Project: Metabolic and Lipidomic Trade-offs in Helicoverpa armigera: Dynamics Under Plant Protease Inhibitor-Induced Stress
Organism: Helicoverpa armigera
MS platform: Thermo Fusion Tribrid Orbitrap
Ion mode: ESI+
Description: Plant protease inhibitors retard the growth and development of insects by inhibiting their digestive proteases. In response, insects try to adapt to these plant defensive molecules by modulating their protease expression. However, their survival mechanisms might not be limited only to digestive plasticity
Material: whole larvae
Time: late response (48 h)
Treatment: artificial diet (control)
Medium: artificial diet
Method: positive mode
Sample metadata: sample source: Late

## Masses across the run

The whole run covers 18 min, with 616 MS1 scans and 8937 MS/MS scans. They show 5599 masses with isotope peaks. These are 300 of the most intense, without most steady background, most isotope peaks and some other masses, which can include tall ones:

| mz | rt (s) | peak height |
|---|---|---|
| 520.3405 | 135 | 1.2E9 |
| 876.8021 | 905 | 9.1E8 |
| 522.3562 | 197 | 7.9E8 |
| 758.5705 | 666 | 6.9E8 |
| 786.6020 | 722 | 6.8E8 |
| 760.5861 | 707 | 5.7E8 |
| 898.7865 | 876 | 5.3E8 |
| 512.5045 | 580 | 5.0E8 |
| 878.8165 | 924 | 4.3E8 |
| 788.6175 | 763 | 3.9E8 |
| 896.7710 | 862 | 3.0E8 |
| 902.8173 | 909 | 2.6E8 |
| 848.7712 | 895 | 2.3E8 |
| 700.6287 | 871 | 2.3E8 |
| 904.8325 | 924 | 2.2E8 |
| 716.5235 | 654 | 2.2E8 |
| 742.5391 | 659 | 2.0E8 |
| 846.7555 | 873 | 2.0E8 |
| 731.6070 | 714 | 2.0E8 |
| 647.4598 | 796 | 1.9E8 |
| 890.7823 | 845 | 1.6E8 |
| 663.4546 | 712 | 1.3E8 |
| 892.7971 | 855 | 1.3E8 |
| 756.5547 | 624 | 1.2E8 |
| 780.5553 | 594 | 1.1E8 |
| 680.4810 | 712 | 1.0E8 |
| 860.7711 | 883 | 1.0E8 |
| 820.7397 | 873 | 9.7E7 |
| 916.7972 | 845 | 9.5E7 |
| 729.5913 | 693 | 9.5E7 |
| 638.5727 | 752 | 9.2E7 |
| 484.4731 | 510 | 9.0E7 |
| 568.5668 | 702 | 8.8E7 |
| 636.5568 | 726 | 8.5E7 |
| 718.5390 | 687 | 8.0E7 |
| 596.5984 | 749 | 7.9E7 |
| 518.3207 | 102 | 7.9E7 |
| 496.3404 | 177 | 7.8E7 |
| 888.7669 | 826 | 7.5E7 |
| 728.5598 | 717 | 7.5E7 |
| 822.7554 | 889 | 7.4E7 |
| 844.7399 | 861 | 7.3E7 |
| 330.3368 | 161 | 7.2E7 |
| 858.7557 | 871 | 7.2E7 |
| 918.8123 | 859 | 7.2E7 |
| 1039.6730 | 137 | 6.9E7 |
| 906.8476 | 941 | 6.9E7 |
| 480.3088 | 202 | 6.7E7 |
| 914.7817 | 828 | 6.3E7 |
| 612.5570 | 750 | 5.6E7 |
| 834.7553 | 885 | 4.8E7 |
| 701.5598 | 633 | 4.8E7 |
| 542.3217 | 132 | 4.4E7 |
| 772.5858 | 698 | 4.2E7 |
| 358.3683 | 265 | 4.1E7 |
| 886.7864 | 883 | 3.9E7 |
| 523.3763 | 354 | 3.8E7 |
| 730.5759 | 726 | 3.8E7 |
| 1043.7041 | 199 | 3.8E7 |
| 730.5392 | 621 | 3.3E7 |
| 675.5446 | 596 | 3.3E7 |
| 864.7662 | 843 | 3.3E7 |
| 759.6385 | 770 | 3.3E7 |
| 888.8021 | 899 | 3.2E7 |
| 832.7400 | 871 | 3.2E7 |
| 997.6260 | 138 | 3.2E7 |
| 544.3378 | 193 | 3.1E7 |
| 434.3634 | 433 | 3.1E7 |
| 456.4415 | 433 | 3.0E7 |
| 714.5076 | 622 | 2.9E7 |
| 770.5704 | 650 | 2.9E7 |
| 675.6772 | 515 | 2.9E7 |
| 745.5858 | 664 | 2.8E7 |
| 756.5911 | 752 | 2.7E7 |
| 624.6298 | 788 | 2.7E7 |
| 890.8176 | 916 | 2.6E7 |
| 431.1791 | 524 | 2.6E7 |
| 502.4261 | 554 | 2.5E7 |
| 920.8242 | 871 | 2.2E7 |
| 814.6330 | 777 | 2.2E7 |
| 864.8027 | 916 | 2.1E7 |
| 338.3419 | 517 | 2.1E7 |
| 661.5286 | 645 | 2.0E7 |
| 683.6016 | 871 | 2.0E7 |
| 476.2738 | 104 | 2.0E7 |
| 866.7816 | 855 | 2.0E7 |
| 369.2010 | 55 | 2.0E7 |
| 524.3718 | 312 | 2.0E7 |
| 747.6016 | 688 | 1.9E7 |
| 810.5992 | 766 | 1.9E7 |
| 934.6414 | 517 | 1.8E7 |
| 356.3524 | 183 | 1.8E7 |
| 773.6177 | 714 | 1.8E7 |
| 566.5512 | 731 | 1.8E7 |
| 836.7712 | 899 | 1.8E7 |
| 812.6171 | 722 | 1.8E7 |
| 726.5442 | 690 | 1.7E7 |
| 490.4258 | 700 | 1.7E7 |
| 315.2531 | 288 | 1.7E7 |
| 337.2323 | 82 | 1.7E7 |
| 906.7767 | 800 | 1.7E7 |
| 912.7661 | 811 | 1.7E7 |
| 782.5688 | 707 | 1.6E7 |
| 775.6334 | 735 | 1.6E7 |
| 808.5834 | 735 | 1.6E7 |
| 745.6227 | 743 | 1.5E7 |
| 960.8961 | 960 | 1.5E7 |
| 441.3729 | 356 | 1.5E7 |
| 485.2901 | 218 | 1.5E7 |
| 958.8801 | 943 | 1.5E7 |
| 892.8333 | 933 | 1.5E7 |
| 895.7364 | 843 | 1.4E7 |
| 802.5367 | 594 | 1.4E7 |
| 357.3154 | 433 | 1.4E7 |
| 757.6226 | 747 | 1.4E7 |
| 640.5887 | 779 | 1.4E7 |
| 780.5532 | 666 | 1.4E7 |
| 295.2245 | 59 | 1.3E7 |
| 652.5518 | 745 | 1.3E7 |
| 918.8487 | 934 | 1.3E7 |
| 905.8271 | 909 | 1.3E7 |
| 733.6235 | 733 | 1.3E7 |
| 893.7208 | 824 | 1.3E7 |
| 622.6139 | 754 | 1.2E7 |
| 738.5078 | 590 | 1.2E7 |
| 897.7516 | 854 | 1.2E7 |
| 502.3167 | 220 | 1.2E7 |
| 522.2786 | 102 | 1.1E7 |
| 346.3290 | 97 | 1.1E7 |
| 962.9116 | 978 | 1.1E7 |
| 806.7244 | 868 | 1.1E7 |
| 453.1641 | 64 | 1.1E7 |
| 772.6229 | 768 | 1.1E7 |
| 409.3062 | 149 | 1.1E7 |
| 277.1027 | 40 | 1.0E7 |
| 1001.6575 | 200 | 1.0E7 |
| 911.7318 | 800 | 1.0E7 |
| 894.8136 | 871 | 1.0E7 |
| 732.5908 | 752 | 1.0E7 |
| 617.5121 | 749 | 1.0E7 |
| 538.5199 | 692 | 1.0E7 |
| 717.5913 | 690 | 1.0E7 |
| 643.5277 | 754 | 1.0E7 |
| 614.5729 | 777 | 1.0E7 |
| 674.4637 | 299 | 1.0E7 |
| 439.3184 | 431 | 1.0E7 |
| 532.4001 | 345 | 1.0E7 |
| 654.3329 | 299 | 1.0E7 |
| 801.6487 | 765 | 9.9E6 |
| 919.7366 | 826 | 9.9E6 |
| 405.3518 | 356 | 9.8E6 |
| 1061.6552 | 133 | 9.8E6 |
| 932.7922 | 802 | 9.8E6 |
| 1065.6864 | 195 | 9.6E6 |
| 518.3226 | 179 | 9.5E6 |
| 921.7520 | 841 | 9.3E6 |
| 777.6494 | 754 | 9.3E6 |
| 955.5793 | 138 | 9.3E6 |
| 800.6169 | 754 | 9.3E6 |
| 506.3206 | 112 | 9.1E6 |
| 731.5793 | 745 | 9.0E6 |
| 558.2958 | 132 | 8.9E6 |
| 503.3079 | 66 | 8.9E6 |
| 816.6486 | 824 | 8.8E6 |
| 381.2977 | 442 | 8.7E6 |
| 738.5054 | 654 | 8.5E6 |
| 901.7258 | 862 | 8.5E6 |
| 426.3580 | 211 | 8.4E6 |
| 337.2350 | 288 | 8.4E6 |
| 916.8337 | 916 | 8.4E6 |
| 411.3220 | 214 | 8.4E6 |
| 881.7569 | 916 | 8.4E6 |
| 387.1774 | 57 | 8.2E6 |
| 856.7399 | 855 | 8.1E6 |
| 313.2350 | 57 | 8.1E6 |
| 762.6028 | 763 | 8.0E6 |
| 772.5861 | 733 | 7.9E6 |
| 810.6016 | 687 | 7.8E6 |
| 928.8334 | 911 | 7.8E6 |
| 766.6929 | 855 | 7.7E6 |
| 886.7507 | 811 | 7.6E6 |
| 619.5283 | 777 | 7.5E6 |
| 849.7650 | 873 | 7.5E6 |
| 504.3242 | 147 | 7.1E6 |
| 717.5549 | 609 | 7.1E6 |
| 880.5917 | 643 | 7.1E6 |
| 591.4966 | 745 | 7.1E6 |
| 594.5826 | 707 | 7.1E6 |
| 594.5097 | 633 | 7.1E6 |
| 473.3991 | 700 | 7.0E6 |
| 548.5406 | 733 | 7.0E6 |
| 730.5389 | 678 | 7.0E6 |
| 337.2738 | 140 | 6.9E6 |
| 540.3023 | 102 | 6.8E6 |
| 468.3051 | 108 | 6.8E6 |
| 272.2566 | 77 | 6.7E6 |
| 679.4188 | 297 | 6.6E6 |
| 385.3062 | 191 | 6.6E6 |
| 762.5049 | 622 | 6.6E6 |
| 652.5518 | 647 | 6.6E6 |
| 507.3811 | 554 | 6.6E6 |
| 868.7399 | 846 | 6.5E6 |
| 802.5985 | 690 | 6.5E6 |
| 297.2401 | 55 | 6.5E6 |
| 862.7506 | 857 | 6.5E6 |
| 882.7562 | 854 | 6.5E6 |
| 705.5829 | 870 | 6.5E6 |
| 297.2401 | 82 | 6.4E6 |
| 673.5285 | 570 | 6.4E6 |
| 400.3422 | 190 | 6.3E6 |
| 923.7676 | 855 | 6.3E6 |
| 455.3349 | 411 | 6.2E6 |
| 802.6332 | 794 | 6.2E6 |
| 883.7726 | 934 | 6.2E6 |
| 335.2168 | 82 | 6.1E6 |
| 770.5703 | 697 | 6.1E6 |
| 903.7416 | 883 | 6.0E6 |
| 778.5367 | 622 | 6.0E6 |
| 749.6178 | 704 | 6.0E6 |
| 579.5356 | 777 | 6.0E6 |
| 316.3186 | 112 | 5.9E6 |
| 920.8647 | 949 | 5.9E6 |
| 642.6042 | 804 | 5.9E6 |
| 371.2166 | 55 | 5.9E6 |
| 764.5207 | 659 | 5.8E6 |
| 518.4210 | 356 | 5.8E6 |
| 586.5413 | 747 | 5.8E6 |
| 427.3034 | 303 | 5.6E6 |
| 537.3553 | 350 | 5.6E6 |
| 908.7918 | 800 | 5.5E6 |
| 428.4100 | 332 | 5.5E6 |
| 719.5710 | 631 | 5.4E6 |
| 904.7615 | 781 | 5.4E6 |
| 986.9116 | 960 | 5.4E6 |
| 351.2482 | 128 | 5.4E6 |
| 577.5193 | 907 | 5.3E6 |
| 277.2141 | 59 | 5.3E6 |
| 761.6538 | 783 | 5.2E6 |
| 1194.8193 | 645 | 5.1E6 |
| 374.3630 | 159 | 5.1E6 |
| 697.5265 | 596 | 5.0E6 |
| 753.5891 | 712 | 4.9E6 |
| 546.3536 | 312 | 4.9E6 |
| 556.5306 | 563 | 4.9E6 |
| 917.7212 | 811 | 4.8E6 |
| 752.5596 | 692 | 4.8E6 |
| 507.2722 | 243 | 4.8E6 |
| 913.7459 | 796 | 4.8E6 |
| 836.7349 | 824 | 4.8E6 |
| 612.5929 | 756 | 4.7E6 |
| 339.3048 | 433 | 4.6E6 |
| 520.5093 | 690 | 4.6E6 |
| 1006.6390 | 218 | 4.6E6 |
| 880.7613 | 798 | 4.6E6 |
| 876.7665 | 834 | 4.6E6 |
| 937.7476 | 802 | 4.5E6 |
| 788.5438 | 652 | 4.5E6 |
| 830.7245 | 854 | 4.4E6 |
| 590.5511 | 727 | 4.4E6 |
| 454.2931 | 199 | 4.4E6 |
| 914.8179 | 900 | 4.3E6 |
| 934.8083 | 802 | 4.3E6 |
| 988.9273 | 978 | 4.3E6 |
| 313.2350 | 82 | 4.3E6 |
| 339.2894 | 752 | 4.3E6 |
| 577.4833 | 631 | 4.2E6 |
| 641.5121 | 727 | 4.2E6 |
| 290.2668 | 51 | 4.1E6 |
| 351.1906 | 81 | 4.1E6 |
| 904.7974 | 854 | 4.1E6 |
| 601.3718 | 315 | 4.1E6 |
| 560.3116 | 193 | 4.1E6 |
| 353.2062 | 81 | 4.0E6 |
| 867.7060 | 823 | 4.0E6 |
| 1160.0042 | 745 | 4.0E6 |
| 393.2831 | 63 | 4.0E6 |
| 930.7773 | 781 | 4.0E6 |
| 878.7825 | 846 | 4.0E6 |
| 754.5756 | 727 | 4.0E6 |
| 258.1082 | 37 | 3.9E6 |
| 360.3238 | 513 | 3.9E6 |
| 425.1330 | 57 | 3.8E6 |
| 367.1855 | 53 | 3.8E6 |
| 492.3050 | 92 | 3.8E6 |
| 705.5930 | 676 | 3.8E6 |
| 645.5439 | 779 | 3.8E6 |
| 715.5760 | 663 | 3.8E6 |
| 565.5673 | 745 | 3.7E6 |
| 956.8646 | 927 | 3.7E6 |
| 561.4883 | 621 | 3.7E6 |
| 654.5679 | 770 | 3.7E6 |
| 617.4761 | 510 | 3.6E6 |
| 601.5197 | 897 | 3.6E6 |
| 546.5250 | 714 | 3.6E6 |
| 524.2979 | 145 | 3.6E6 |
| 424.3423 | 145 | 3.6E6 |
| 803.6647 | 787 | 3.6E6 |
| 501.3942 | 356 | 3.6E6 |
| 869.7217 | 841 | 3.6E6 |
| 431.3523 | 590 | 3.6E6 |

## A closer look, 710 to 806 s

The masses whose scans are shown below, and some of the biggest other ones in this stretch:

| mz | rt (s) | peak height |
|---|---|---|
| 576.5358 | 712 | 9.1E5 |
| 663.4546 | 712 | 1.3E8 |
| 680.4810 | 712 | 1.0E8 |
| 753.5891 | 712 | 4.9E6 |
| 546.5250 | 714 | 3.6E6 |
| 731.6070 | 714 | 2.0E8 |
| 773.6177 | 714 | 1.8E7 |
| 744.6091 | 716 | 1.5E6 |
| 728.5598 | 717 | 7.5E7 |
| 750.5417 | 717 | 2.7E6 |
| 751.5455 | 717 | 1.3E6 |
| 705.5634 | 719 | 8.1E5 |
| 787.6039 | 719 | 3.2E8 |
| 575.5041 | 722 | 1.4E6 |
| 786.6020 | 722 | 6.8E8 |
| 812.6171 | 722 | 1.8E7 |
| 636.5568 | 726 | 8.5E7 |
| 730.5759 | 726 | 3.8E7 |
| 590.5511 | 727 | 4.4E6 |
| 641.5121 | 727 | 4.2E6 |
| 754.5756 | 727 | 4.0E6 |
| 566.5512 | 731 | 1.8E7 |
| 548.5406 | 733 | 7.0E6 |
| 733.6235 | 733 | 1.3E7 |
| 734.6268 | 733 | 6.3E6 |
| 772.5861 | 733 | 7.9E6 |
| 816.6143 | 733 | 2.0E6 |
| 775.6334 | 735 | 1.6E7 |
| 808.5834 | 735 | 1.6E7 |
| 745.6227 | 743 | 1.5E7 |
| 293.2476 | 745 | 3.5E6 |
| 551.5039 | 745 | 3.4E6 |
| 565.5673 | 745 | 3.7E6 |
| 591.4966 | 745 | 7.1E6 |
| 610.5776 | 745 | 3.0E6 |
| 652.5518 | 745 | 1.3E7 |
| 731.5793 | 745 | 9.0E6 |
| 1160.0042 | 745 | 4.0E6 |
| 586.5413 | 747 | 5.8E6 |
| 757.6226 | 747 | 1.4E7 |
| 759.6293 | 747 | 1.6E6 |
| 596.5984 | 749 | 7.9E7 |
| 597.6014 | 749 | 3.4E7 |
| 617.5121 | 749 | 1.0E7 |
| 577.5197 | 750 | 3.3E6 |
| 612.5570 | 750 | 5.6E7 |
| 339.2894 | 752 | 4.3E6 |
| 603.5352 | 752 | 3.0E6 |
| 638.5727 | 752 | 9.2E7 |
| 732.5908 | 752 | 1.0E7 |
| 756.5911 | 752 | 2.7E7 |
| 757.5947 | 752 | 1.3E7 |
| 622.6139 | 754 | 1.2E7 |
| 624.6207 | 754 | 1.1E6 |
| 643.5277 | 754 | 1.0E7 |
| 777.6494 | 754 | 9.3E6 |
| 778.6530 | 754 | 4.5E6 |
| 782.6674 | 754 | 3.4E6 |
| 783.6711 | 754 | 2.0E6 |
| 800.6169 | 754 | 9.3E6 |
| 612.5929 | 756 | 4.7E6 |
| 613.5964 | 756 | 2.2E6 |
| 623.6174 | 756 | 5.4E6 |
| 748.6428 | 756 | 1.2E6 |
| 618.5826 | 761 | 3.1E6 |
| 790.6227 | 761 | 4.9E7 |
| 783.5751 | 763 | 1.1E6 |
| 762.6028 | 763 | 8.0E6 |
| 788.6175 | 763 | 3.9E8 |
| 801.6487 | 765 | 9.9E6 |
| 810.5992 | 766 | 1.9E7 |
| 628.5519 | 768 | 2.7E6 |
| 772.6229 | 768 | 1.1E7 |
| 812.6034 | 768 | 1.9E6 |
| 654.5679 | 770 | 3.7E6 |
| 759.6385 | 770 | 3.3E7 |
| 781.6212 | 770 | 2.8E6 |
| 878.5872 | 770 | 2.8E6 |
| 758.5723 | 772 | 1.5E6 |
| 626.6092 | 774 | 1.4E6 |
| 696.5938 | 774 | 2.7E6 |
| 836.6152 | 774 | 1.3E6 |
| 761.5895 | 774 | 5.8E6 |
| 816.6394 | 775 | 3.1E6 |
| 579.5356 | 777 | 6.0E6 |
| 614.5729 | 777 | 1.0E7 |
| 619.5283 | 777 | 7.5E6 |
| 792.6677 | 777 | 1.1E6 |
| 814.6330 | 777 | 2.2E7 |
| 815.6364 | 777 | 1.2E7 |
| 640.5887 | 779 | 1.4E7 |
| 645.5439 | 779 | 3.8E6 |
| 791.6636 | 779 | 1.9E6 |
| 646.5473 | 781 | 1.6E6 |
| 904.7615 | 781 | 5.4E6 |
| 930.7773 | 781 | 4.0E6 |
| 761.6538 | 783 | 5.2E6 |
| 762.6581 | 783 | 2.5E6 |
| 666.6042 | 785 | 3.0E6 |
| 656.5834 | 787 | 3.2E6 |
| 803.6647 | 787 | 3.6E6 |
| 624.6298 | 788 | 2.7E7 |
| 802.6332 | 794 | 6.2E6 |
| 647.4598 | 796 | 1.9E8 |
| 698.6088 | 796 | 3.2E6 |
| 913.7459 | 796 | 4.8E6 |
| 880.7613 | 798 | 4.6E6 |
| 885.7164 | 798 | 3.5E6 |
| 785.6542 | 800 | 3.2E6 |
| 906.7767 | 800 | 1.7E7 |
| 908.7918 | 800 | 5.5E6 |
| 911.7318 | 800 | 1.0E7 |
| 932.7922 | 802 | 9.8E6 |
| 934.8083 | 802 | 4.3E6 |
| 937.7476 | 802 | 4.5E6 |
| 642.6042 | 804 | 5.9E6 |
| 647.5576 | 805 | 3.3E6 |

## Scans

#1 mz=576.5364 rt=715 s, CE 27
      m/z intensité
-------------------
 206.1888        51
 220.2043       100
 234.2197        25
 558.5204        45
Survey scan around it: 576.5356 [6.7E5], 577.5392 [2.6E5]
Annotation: Composition C37H70NO3+; not identified further.
Peaks:
  206.1888: C14H24N+
  220.2043: C15H26N+
  234.2197: C16H28N+
  558.5204: C37H68NO2+ (H2O lost)

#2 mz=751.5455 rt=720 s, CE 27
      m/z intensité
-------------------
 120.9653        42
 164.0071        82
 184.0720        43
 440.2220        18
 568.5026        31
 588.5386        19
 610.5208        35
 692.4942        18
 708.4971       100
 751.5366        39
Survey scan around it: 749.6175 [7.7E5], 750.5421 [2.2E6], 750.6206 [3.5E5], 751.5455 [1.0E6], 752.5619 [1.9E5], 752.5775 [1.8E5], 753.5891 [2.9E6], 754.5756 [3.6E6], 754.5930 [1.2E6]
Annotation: Tentative composition C41H78NNaO7P+. The selected precursor is its M+1 isotope peak.

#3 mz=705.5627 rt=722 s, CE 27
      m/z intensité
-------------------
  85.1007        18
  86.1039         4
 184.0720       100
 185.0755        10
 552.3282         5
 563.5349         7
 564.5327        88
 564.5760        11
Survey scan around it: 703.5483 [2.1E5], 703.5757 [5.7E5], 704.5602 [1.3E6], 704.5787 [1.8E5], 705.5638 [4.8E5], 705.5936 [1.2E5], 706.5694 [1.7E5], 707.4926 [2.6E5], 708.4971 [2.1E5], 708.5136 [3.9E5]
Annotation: [M+H]+ of PE O-34:1, C39H78NO7P. The selected precursor is its M+1 isotope peak.

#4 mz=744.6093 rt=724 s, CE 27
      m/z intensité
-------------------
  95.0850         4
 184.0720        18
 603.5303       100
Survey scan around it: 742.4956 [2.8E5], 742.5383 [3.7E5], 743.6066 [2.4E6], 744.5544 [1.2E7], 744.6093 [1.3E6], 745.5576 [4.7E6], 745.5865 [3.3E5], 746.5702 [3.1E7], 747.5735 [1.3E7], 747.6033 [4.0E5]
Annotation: Tentative composition C42H84N2O6P+. The selected precursor is its M+1 isotope peak. The spectrum may be mixed.

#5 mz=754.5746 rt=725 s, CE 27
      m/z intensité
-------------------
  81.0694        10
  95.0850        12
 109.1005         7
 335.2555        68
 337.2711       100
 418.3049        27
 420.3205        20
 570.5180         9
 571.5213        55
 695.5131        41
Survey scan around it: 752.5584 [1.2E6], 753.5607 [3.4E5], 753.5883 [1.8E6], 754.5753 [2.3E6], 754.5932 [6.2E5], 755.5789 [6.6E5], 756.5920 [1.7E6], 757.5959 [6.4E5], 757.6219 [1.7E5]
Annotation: A weak lead: PE O-38:4, C43H80NO7P, [M+H]+.
Peaks:
  81.0694: C6H9+
  95.0850: C7H11+
  109.1005: C8H13+
  335.2555: C21H35O3+
  337.2711: C21H37O3+
  418.3049: C22H45NO4P+
  420.3205: C22H47NO4P+
  571.5213: C42H67+

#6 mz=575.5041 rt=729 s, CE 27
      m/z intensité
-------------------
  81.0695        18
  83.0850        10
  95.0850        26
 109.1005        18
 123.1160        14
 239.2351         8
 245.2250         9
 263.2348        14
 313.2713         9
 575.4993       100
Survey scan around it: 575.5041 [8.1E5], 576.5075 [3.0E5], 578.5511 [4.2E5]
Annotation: Composition C37H67O4+; not identified further. Likely class: Glycerolipids. This scan alone may not settle the call.
Peaks:
  81.0695: C6H9+
  83.0850: C6H11+
  95.0850: C7H11+
  109.1005: C8H13+
  123.1160: C9H15+
  239.2351: C16H31O+
  245.2250: C18H29+
  263.2348: C18H31O+
  313.2713: C19H37O3+
  575.4993: C37H67O4+ (precursor)

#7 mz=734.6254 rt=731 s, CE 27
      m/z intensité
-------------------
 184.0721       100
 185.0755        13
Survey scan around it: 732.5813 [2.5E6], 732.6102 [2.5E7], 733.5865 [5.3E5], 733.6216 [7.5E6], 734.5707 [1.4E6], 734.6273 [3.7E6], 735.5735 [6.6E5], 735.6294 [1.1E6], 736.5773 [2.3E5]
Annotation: [M+H]+ of SM 36:0;O2, C41H85N2O6P. The selected precursor is its M+1 isotope peak.

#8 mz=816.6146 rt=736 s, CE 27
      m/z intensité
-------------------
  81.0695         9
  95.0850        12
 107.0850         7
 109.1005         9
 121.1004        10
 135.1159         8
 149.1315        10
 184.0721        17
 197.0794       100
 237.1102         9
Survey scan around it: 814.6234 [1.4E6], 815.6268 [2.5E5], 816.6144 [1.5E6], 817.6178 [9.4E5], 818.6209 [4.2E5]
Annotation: Small ions: 149.1315 C11H17+, 135.1159 C10H15+, 121.1004 C9H13+, 109.1005 C8H13+, 107.0850 C8H11+, 95.0850 C7H11+, 81.0695 C6H9+.

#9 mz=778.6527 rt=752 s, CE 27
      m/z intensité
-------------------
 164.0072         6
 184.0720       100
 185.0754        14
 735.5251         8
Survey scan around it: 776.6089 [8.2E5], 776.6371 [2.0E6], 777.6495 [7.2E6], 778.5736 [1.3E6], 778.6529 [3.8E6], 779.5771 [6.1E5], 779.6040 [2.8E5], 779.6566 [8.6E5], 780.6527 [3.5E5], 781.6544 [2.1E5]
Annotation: A weak lead: PC O-35:1, C43H86NO7P, [M+NH4]+. The selected precursor is its M+1 isotope peak.

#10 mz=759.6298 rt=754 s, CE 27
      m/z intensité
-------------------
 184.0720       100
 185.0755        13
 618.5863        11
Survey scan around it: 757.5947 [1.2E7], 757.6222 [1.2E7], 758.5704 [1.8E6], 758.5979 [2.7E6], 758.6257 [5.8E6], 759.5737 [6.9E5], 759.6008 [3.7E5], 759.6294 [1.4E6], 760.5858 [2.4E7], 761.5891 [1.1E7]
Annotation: Likely the lipid SM 38:2;O2 (C43H85N2O6P, [M+H]+). The selected precursor is its M+2 isotope peak.

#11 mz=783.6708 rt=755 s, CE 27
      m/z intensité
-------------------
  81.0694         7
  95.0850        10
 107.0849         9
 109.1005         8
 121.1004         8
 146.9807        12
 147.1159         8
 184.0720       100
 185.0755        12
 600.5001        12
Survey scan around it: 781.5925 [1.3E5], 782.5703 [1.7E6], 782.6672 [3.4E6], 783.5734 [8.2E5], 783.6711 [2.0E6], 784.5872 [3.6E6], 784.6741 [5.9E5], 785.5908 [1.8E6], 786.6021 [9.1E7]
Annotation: Small ions: 147.1159 C11H15+, 121.1004 C9H13+, 109.1005 C8H13+, 107.0849 C8H11+, 95.0850 C7H11+, 81.0694 C6H9+.

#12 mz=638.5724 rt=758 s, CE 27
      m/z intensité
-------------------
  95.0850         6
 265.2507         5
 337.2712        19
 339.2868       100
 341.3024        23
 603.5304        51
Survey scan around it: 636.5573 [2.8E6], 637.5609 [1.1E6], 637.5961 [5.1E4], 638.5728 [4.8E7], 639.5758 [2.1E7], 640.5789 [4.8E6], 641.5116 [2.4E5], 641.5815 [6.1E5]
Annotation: The fragments point to diacylglycerol: DG 18:1_18:1, C39H72O5, [M+NH4]+.
Peaks:
  95.0850: C7H11+
  265.2507: C18H33O+
  337.2712: C21H37O3+
  339.2868: C21H39O3+
  341.3024: C21H41O3+
  603.5304: C39H71O4+ (H2O + NH3 lost)

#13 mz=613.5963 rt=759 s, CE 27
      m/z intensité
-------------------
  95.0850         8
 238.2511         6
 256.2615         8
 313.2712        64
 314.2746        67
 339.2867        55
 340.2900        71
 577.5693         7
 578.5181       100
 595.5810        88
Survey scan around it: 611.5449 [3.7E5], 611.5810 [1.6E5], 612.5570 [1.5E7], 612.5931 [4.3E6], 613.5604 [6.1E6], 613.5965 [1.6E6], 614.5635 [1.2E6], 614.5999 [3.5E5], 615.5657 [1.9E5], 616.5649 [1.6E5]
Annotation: Composition C38H78NO4+; not identified further. The selected precursor is its M+1 isotope peak. The spectrum may be mixed.

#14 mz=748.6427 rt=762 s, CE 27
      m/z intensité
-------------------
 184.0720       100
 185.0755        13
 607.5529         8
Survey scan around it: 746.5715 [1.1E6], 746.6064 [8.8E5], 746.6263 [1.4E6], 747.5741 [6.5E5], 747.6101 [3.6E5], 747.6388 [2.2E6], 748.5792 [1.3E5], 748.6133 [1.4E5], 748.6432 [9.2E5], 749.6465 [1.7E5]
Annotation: Likely the lipid SM 37:0;O2 (C42H87N2O6P, [M+H]+). The selected precursor is its M+1 isotope peak.

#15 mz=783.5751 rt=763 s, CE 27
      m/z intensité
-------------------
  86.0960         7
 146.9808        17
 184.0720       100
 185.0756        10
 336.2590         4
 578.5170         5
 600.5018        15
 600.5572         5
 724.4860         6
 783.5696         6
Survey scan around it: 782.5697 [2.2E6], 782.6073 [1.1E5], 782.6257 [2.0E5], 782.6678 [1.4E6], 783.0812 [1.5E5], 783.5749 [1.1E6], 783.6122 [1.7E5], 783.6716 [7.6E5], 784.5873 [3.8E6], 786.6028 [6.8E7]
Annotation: Likely the lipid PC 36:4 (C44H80NO8P, [M+H]+). The selected precursor is its M+1 isotope peak.

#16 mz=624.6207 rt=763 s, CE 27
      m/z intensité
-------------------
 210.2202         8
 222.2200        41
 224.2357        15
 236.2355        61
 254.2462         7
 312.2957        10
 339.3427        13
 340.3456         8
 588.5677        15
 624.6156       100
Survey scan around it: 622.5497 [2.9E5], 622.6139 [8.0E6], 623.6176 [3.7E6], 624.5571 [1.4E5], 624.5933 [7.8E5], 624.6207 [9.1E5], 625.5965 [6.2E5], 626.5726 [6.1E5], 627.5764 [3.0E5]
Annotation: Tentative composition C40H80NO3+. The selected precursor is its M+2 isotope peak. The spectrum may be mixed.

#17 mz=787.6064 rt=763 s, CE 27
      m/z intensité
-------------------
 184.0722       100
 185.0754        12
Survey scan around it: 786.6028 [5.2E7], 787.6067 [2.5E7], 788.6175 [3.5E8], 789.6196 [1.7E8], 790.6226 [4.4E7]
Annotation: Tentative composition C44H85NO8P+. The selected precursor is its M+1 isotope peak.

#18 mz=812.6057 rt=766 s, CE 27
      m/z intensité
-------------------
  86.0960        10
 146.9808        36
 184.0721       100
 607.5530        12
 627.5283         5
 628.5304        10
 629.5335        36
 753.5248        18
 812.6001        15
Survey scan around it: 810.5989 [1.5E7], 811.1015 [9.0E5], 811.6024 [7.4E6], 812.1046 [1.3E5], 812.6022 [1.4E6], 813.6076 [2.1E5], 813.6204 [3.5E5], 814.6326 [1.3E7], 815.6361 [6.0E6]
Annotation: Neutral losses: C3H9N to 753.5248. Small ions: 86.0960 C5H12N+.

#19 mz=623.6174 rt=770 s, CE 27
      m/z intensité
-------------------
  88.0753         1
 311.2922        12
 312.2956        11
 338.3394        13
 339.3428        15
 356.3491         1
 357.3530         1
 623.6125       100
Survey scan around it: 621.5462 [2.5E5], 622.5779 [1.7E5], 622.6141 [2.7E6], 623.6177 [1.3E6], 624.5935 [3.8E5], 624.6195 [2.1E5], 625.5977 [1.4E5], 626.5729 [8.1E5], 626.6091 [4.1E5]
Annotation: Composition C40H80NO3+; not identified further. The selected precursor is its M+1 isotope peak.

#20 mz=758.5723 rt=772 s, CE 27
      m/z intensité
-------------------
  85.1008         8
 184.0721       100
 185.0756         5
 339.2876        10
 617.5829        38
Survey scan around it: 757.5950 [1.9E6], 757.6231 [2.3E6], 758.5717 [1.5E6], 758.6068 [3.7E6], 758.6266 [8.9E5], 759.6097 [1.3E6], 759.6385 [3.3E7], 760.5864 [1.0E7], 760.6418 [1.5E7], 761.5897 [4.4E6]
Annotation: Ion C42H81NO8P+, likely [M+H]+ of C42H80NO8P; structure open. Likely class: Glycerophospholipids. This scan alone may not settle the call. The spectrum may be mixed.
Peaks:
  85.1008: C6H13+
  184.0721: C5H15NO4P+
  339.2876: C21H39O3+
  617.5829: C41H77O3+

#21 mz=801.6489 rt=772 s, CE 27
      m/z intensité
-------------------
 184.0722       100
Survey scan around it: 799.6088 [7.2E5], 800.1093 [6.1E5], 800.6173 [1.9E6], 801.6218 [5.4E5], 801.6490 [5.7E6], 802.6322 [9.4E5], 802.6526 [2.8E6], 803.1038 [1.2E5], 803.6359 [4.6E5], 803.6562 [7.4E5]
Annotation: Tentative composition C45H90N2O7P+. This ion alone may not settle the call.
Peaks:
  184.0722: C5H15NO4P+

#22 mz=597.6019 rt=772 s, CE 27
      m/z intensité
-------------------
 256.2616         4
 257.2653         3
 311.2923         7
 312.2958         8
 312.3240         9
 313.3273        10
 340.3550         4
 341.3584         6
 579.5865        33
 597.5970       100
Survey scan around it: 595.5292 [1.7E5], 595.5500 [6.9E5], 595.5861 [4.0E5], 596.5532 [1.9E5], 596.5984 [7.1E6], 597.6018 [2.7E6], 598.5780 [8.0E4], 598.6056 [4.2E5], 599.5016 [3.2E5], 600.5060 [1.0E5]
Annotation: Composition C38H78NO3+; not identified further. The selected precursor is its M+1 isotope peak.

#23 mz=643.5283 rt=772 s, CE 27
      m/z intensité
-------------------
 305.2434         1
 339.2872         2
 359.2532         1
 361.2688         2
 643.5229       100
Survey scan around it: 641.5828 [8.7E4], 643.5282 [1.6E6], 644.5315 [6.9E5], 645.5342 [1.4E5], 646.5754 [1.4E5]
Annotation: This mass peaks at the same time as that of scan 12, and the two masses fit one molecule, C39H72O5, as [M+NH4]+ there and [M+Na]+ here. So this ion is probably C39H72NaO5+.
Peaks:
  305.2434: C18H34NaO2+
  339.2872: C21H39O3+
  359.2532: C21H36NaO3+
  361.2688: C21H38NaO3+
  643.5229: C39H72NaO5+ (precursor)

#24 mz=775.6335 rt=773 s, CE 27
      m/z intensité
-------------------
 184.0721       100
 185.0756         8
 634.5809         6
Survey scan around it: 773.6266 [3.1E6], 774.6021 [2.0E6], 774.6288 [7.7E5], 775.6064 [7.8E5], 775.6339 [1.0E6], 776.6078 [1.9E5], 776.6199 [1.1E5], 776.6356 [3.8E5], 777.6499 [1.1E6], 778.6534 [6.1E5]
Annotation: Likely the lipid SM 38:1;O3 (C43H88N2O7P, [M]+).
Peaks:
  184.0721: C5H15NO4P+

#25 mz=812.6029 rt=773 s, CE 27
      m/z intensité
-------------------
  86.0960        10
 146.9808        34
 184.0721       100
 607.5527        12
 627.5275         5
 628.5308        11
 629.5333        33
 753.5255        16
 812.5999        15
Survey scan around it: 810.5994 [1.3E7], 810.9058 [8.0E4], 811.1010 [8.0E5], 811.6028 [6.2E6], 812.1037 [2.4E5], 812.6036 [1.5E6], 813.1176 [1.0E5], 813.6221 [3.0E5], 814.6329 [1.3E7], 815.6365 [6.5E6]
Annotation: Neutral losses: C3H9N to 753.5255. Small ions: 86.0960 C5H12N+.

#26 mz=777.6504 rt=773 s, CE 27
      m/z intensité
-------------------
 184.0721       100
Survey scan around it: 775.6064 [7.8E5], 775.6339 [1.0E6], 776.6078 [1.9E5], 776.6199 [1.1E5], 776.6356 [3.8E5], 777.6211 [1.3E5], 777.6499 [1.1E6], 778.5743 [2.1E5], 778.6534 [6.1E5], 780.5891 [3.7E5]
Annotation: Likely the lipid PC O-35:1 (C43H86NO7P, [M+NH4]+).
Peaks:
  184.0721: C5H15NO4P+

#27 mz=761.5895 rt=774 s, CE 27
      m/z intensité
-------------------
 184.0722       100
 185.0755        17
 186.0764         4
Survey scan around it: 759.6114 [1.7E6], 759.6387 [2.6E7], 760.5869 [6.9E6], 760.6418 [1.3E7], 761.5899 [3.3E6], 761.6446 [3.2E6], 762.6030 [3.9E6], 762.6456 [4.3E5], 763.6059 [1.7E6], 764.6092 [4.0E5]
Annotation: Likely the lipid PC 34:1 (C42H82NO8P, [M+H]+). The selected precursor is its M+1 isotope peak.

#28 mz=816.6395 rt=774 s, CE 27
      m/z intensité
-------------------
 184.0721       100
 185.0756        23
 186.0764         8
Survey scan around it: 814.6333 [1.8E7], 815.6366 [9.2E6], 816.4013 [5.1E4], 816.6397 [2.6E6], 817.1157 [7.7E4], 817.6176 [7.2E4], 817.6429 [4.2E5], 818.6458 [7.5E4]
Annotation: Likely the lipid PC 38:2 (C46H88NO8P, [M+H]+). The selected precursor is its M+2 isotope peak.

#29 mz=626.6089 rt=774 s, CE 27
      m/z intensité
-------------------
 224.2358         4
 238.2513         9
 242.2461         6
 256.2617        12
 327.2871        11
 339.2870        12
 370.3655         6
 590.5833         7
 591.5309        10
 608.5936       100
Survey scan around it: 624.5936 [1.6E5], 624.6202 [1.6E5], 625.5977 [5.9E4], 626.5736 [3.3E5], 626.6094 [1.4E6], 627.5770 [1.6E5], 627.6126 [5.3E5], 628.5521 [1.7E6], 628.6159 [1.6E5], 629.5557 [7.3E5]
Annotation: A weak lead: Cer 39:0;O3, C39H79NO4, [M+H]+.
Peaks:
  224.2358: C15H30N+
  238.2513: C16H32N+
  242.2461: C15H32NO+
  256.2617: C16H34NO+
  327.2871: C20H39O3+
  339.2870: C21H39O3+
  370.3655: C23H48NO2+
  590.5833: C39H76NO2+ (2 H2O lost)
  608.5936: C39H78NO3+ (H2O lost)

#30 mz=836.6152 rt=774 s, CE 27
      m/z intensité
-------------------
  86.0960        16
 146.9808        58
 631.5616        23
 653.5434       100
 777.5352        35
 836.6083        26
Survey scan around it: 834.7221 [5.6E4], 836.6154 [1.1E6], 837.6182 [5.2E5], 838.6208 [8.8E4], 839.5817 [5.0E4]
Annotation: Likely the lipid PC 38:2 (C46H88NO8P, [M+Na]+). This ion alone may not settle the call.
Peaks:
  86.0960: C5H12N+
  146.9808: C2H5NaO4P+
  777.5352: C43H79NaO8P+ (C3H9N lost)
  836.6083: C46H88NNaO8P+ (precursor)

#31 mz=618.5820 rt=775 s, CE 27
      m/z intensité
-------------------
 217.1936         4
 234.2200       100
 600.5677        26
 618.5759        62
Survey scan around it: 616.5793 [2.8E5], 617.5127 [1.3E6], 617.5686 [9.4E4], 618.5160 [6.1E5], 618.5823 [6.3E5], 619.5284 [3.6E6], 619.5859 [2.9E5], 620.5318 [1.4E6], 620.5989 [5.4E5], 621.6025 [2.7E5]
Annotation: A weak lead: Cer 40:3;O2, C40H75NO3, [M+H]+.
Peaks:
  217.1936: C16H25+
  234.2200: C16H28N+
  600.5677: C40H74NO2+ (H2O lost)
  618.5759: C40H76NO3+ (precursor)

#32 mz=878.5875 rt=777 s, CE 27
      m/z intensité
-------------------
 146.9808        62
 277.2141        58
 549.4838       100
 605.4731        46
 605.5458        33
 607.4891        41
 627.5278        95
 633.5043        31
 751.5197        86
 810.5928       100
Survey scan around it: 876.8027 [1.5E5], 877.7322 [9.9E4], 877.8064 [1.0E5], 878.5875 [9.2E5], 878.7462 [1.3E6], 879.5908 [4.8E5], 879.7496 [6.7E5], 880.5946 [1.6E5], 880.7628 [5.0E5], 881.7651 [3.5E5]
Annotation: No annotation. The spectrum may be mixed.

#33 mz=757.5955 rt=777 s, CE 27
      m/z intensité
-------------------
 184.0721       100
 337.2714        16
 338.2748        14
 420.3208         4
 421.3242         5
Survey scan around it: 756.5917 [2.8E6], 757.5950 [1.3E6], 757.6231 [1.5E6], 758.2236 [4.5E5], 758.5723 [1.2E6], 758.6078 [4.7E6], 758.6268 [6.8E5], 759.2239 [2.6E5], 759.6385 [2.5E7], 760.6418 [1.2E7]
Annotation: Composition C43H83NO7P+; not identified further. Likely class: Glycerophospholipids. The selected precursor is its M+1 isotope peak. The spectrum may be mixed.

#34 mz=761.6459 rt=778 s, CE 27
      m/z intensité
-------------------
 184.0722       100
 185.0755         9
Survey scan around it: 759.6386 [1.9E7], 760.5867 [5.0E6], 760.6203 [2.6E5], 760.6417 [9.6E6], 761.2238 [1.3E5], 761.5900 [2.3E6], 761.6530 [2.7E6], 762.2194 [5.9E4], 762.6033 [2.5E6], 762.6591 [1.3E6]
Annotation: Likely the lipid SM 38:1;O2 (C43H87N2O6P, [M+H]+). The selected precursor is its M+2 isotope peak.

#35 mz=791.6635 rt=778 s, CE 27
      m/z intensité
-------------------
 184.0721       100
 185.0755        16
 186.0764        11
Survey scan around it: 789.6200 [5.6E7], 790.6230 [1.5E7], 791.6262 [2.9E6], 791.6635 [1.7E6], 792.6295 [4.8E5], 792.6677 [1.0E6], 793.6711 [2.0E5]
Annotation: Tentative composition C44H92N2O7P+. The spectrum may be mixed.
Peaks:
  184.0721: C5H15NO4P+

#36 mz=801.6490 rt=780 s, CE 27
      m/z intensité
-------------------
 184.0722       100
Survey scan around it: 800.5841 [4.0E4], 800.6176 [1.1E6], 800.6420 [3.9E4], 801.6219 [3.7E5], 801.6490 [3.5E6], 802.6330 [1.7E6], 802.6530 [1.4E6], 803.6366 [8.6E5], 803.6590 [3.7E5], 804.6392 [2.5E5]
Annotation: A weak lead: PC O-35:1, C43H86NO7P, [M+CH3CN+H]+. This ion alone may not settle the call.
Peaks:
  184.0722: C5H15NO4P+

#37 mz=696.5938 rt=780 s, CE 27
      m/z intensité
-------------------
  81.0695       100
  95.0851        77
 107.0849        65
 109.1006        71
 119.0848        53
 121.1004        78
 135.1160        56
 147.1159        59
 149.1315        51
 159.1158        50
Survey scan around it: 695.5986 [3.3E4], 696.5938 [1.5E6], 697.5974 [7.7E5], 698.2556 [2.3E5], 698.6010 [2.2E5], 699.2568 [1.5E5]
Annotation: Tentative formulas, best first: C45H78NO4+ 0.89. If right, neutral C45H74O4, [M+NH4]+. If C45H78NO4+: fragments: 159.1158 C12H15+, 149.1315 C11H17+, 147.1159 C11H15+, 135.1160 C10H15+, 121.1004 C9H13+, 119.0848 C9H11+, 109.1006 C8H13+, 107.0849 C8H11+, 95.0851 C7H11+, 81.0695 C6H9+.

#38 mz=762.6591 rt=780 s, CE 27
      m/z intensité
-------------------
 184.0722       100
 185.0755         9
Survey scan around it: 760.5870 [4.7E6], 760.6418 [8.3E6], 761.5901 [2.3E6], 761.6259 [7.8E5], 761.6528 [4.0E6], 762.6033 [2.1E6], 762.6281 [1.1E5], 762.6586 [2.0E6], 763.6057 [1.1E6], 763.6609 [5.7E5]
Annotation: Likely the lipid SM 38:0;O2 (C43H89N2O6P, [M+H]+). The selected precursor is its M+1 isotope peak. The spectrum may be mixed.

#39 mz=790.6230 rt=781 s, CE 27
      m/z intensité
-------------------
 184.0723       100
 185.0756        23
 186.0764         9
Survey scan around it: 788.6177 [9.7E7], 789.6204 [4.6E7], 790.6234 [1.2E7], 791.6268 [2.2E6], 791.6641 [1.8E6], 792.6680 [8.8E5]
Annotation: Likely the lipid PC 36:1 (C44H86NO8P, [M+H]+). The selected precursor is its M+2 isotope peak.

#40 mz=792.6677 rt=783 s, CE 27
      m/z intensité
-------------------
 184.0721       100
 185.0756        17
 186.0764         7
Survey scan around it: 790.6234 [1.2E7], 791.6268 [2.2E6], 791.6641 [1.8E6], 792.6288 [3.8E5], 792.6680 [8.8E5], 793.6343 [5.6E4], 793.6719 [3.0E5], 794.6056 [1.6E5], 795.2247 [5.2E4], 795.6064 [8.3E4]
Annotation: Tentative composition C44H92N2O7P+. The selected precursor is its M+1 isotope peak.

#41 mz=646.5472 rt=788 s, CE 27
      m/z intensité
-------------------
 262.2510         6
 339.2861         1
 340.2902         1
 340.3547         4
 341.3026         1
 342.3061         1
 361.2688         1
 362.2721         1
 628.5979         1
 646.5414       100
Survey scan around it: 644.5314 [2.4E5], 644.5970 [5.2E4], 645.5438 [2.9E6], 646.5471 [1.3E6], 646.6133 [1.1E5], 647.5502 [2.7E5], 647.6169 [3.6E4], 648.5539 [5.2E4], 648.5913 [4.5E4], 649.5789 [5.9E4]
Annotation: Composition C39H74NaO5+; not identified further. The selected precursor is its M+1 isotope peak.

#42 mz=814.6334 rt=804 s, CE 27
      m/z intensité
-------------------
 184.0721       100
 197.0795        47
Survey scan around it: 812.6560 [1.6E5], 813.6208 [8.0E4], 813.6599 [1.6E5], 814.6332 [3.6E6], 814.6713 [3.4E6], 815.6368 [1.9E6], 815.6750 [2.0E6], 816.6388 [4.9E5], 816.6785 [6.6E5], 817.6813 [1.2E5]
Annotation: This mass peaks at the same time as that of scan 30, and together they fit one molecule, C46H88NO8P, as [M+Na]+ there and [M+H]+ here. [M+H]+ of PC 38:2, C46H88NO8P (rule-based lipid annotation).
Peaks:
  184.0721: C5H15NO4P+
  197.0795: C10H13O4+

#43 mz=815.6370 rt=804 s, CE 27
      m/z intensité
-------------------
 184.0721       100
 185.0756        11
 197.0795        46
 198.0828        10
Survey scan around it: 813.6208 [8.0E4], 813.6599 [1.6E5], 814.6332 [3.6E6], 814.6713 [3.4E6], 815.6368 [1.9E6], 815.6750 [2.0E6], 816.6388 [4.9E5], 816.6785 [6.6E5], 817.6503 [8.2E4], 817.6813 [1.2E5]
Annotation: [M+H]+ of PC 38:2, C46H88NO8P. The selected precursor is its M+1 isotope peak. The spectrum may be mixed.

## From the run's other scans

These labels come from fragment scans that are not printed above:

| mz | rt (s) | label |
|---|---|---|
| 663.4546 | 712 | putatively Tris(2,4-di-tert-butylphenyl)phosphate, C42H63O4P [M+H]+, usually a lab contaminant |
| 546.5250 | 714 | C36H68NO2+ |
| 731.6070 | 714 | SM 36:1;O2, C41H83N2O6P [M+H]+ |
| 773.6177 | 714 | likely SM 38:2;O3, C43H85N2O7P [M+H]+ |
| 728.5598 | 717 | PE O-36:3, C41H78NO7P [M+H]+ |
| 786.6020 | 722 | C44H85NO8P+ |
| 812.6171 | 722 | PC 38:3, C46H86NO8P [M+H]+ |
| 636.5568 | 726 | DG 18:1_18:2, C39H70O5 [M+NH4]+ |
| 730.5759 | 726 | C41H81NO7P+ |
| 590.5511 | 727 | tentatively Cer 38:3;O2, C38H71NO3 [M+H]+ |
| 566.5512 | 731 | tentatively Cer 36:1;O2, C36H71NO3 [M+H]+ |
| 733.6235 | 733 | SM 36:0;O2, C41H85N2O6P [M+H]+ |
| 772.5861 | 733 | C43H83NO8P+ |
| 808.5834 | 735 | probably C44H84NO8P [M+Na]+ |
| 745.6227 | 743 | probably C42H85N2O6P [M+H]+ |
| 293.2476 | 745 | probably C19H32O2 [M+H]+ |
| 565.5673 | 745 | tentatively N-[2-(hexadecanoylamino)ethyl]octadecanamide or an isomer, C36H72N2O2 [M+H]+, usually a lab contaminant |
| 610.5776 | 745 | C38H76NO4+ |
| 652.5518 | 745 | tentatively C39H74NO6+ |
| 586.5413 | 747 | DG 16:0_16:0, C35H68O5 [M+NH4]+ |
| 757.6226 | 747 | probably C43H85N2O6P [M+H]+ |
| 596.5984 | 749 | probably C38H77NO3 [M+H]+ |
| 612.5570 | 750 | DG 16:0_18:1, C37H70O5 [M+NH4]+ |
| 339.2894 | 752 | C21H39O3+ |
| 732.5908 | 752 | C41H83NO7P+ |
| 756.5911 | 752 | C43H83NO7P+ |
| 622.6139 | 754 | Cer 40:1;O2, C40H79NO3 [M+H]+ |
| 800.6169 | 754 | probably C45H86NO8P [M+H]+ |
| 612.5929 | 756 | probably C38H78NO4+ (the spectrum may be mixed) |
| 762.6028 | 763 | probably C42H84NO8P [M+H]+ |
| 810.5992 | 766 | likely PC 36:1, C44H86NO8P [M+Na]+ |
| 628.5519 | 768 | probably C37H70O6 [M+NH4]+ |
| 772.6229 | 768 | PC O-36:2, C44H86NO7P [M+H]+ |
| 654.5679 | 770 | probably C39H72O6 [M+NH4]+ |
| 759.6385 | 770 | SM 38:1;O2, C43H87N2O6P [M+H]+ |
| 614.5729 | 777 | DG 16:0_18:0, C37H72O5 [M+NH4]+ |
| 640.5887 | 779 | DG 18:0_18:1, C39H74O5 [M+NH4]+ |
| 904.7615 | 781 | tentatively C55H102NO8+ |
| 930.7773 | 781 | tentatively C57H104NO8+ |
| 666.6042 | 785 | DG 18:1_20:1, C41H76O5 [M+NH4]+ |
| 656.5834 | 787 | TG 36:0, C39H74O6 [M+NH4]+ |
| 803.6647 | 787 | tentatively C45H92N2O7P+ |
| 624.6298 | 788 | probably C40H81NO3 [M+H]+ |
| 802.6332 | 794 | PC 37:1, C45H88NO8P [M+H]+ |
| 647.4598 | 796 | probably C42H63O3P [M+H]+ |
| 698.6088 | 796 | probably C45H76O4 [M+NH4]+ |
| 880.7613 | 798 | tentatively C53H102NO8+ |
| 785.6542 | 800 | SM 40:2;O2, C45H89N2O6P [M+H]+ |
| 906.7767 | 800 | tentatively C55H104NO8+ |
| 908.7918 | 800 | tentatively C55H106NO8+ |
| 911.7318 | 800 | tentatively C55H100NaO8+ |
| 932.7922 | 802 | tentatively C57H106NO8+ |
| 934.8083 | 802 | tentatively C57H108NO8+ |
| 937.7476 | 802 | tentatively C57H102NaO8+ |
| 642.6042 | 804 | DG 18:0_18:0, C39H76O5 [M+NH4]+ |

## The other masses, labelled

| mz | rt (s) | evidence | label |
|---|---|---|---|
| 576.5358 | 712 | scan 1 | C37H70NO3+ |
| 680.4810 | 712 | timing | probably [M+NH4]+ of the molecule that gives 663.4546 (putatively Tris(2,4-di-tert-butylphenyl)phosphate), usually a lab contaminant |
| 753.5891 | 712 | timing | probably [M+Na]+ of the molecule that gives 731.6070 (SM 36:1;O2) |
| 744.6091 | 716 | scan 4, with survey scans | probably an isotope peak of 743.6069 |
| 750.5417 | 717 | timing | probably [M+Na]+ of the molecule that gives 728.5598 (PE O-36:3) |
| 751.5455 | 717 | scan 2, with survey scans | probably an isotope peak of 750.5417 |
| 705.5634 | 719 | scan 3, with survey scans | probably an isotope peak of 704.5599 |
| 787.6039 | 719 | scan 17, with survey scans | probably an isotope peak of 786.6020 |
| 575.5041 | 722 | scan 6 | probably C37H67O4+ |
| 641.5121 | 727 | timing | probably [M+Na]+ of the molecule that gives 636.5568 (DG 18:1_18:2) |
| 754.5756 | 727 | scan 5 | tentatively PE O-38:4, C43H80NO7P [M+H]+ |
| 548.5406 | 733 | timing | probably [M+H-H2O]+ of the molecule that gives 566.5512 (tentatively Cer 36:1;O2) |
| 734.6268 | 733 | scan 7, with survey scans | probably an isotope peak of 733.6235 |
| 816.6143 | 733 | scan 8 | unknown |
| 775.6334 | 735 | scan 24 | likely SM 38:1;O3, C43H88N2O7P [M]+ |
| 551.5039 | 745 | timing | probably [M+H-H2O]+ of the molecule that gives 586.5413 (DG 16:0_16:0) |
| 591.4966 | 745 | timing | probably [M+Na]+ of the molecule that gives 586.5413 (DG 16:0_16:0) |
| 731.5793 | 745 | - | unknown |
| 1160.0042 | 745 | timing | probably [2M+Na]+ of the molecule that gives 586.5413 (DG 16:0_16:0) |
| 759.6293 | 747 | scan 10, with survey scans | probably an isotope peak of 757.6226 |
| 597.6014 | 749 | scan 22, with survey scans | probably an isotope peak of 596.5984 |
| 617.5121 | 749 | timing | probably [M+Na]+ of the molecule that gives 612.5570 (DG 16:0_18:1) |
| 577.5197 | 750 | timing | probably [M+H-H2O]+ of the molecule that gives 612.5570 (DG 16:0_18:1) |
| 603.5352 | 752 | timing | probably [M+H-H2O]+ of the molecule that gives 638.5727 (DG 18:1_18:1) |
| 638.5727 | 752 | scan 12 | DG 18:1_18:1, C39H72O5 [M+NH4]+ |
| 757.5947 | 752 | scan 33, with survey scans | probably an isotope peak of 756.5911 |
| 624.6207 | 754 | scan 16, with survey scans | probably an isotope peak of 622.6139 |
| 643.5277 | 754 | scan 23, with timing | probably [M+Na]+ of the molecule that gives 638.5727 (DG 18:1_18:1) |
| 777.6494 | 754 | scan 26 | likely PC O-35:1, C43H86NO7P [M+NH4]+ |
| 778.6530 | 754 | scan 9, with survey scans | probably an isotope peak of 777.6494 |
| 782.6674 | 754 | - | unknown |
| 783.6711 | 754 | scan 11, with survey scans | probably an isotope peak of 782.6674 |
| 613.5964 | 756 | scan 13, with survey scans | probably an isotope peak of 612.5929 |
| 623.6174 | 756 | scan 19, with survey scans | probably an isotope peak of 622.6139 |
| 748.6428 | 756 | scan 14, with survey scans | probably an isotope peak of 747.6390 |
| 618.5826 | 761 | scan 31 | tentatively Cer 40:3;O2, C40H75NO3 [M+H]+ |
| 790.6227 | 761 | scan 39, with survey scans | probably an isotope peak of 788.6175 |
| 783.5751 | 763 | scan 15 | perhaps an isotope peak of C44H81NO8P+ |
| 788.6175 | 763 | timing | probably [M+H]+ of the molecule that gives 810.5992 (likely PC 36:1) |
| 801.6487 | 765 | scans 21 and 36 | tentatively PC O-35:1, C43H86NO7P [M+CH3CN+H]+ |
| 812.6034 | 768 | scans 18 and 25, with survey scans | probably an isotope peak of 810.5992 |
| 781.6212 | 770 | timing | probably [M+Na]+ of the molecule that gives 759.6385 (SM 38:1;O2) |
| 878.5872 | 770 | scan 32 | unknown |
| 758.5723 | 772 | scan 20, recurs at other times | probably C42H80NO8P [M+H]+ (the spectrum may be mixed) (perhaps background, or a peak's tail) |
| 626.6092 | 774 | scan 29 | tentatively Cer 39:0;O3, C39H79NO4 [M+H]+ |
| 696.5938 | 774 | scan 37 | unknown |
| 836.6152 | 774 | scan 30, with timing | probably [M+Na]+ of the molecule that gives 814.6330 (PC 38:2) |
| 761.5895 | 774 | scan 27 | perhaps an isotope peak of C42H83NO8P+ |
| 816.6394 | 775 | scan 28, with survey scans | probably an isotope peak of 814.6330 |
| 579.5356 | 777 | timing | probably [M+H-H2O]+ of the molecule that gives 614.5729 (DG 16:0_18:0) |
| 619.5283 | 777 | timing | probably [M+Na]+ of the molecule that gives 614.5729 (DG 16:0_18:0) |
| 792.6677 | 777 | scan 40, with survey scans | probably an isotope peak of 791.6636 |
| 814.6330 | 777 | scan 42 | PC 38:2, C46H88NO8P [M+H]+ |
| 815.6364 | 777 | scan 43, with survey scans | probably an isotope peak of 814.6330 |
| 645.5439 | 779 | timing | probably [M+Na]+ of the molecule that gives 640.5887 (DG 18:0_18:1) |
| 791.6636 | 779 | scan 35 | tentatively C44H92N2O7P+ (the spectrum may be mixed) |
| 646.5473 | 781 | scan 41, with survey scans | probably an isotope peak of 645.5439 |
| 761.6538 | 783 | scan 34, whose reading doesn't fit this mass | unknown |
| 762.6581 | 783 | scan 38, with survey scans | probably an isotope peak of 761.6538 |
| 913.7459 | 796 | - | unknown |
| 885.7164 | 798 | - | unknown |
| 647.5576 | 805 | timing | probably [M+Na]+ of the molecule that gives 642.6042 (DG 18:0_18:0) |

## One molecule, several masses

- At 712 s, 2 masses probably come from one molecule, putatively Tris(2,4-di-tert-butylphenyl)phosphate (C42H63O4P), usually a lab contaminant: 663.4546 [M+H]+ and 680.4810 [M+NH4]+.
- At 714 s, 2 masses probably come from one molecule, SM 36:1;O2 (C41H83N2O6P): 731.6070 [M+H]+ and 753.5891 [M+Na]+.
- At 717 s, 2 masses probably come from one molecule, PE O-36:3 (C41H78NO7P): 728.5598 [M+H]+ and 750.5417 [M+Na]+.
- At 726 s, 2 masses probably come from one molecule, DG 18:1_18:2 (C39H70O5): 636.5568 [M+NH4]+ and 641.5121 [M+Na]+.
- At 731 s, 2 masses probably come from one molecule, tentatively Cer 36:1;O2 (C36H71NO3): 566.5512 [M+H]+ and 548.5406 [M+H-H2O]+.
- At 747 s, 4 masses probably come from one molecule, DG 16:0_16:0 (C35H68O5): 586.5413 [M+NH4]+, 591.4966 [M+Na]+, 551.5039 [M+H-H2O]+ and 1160.0042 [2M+Na]+.
- At 750 s, 3 masses probably come from one molecule, DG 16:0_18:1 (C37H70O5): 612.5570 [M+NH4]+, 617.5121 [M+Na]+ and 577.5197 [M+H-H2O]+.
- At 752 s, 3 masses probably come from one molecule, DG 18:1_18:1 (C39H72O5): 638.5727 [M+NH4]+, 643.5277 [M+Na]+ and 603.5352 [M+H-H2O]+.
- At 766 s, 2 masses probably come from one molecule, likely PC 36:1 (C44H86NO8P): 810.5992 [M+Na]+ and 788.6175 [M+H]+.
- At 770 s, 2 masses probably come from one molecule, SM 38:1;O2 (C43H87N2O6P): 759.6385 [M+H]+ and 781.6212 [M+Na]+.
- At 777 s, 2 masses probably come from one molecule, PC 38:2 (C46H88NO8P): 814.6330 [M+H]+ and 836.6152 [M+Na]+.
- At 777 s, 3 masses probably come from one molecule, DG 16:0_18:0 (C37H72O5): 614.5729 [M+NH4]+, 619.5283 [M+Na]+ and 579.5356 [M+H-H2O]+.
- At 779 s, 2 masses probably come from one molecule, DG 18:0_18:1 (C39H74O5): 640.5887 [M+NH4]+ and 645.5439 [M+Na]+.
- At 804 s, 2 masses probably come from one molecule, DG 18:0_18:0 (C39H76O5): 642.6042 [M+NH4]+ and 647.5576 [M+Na]+.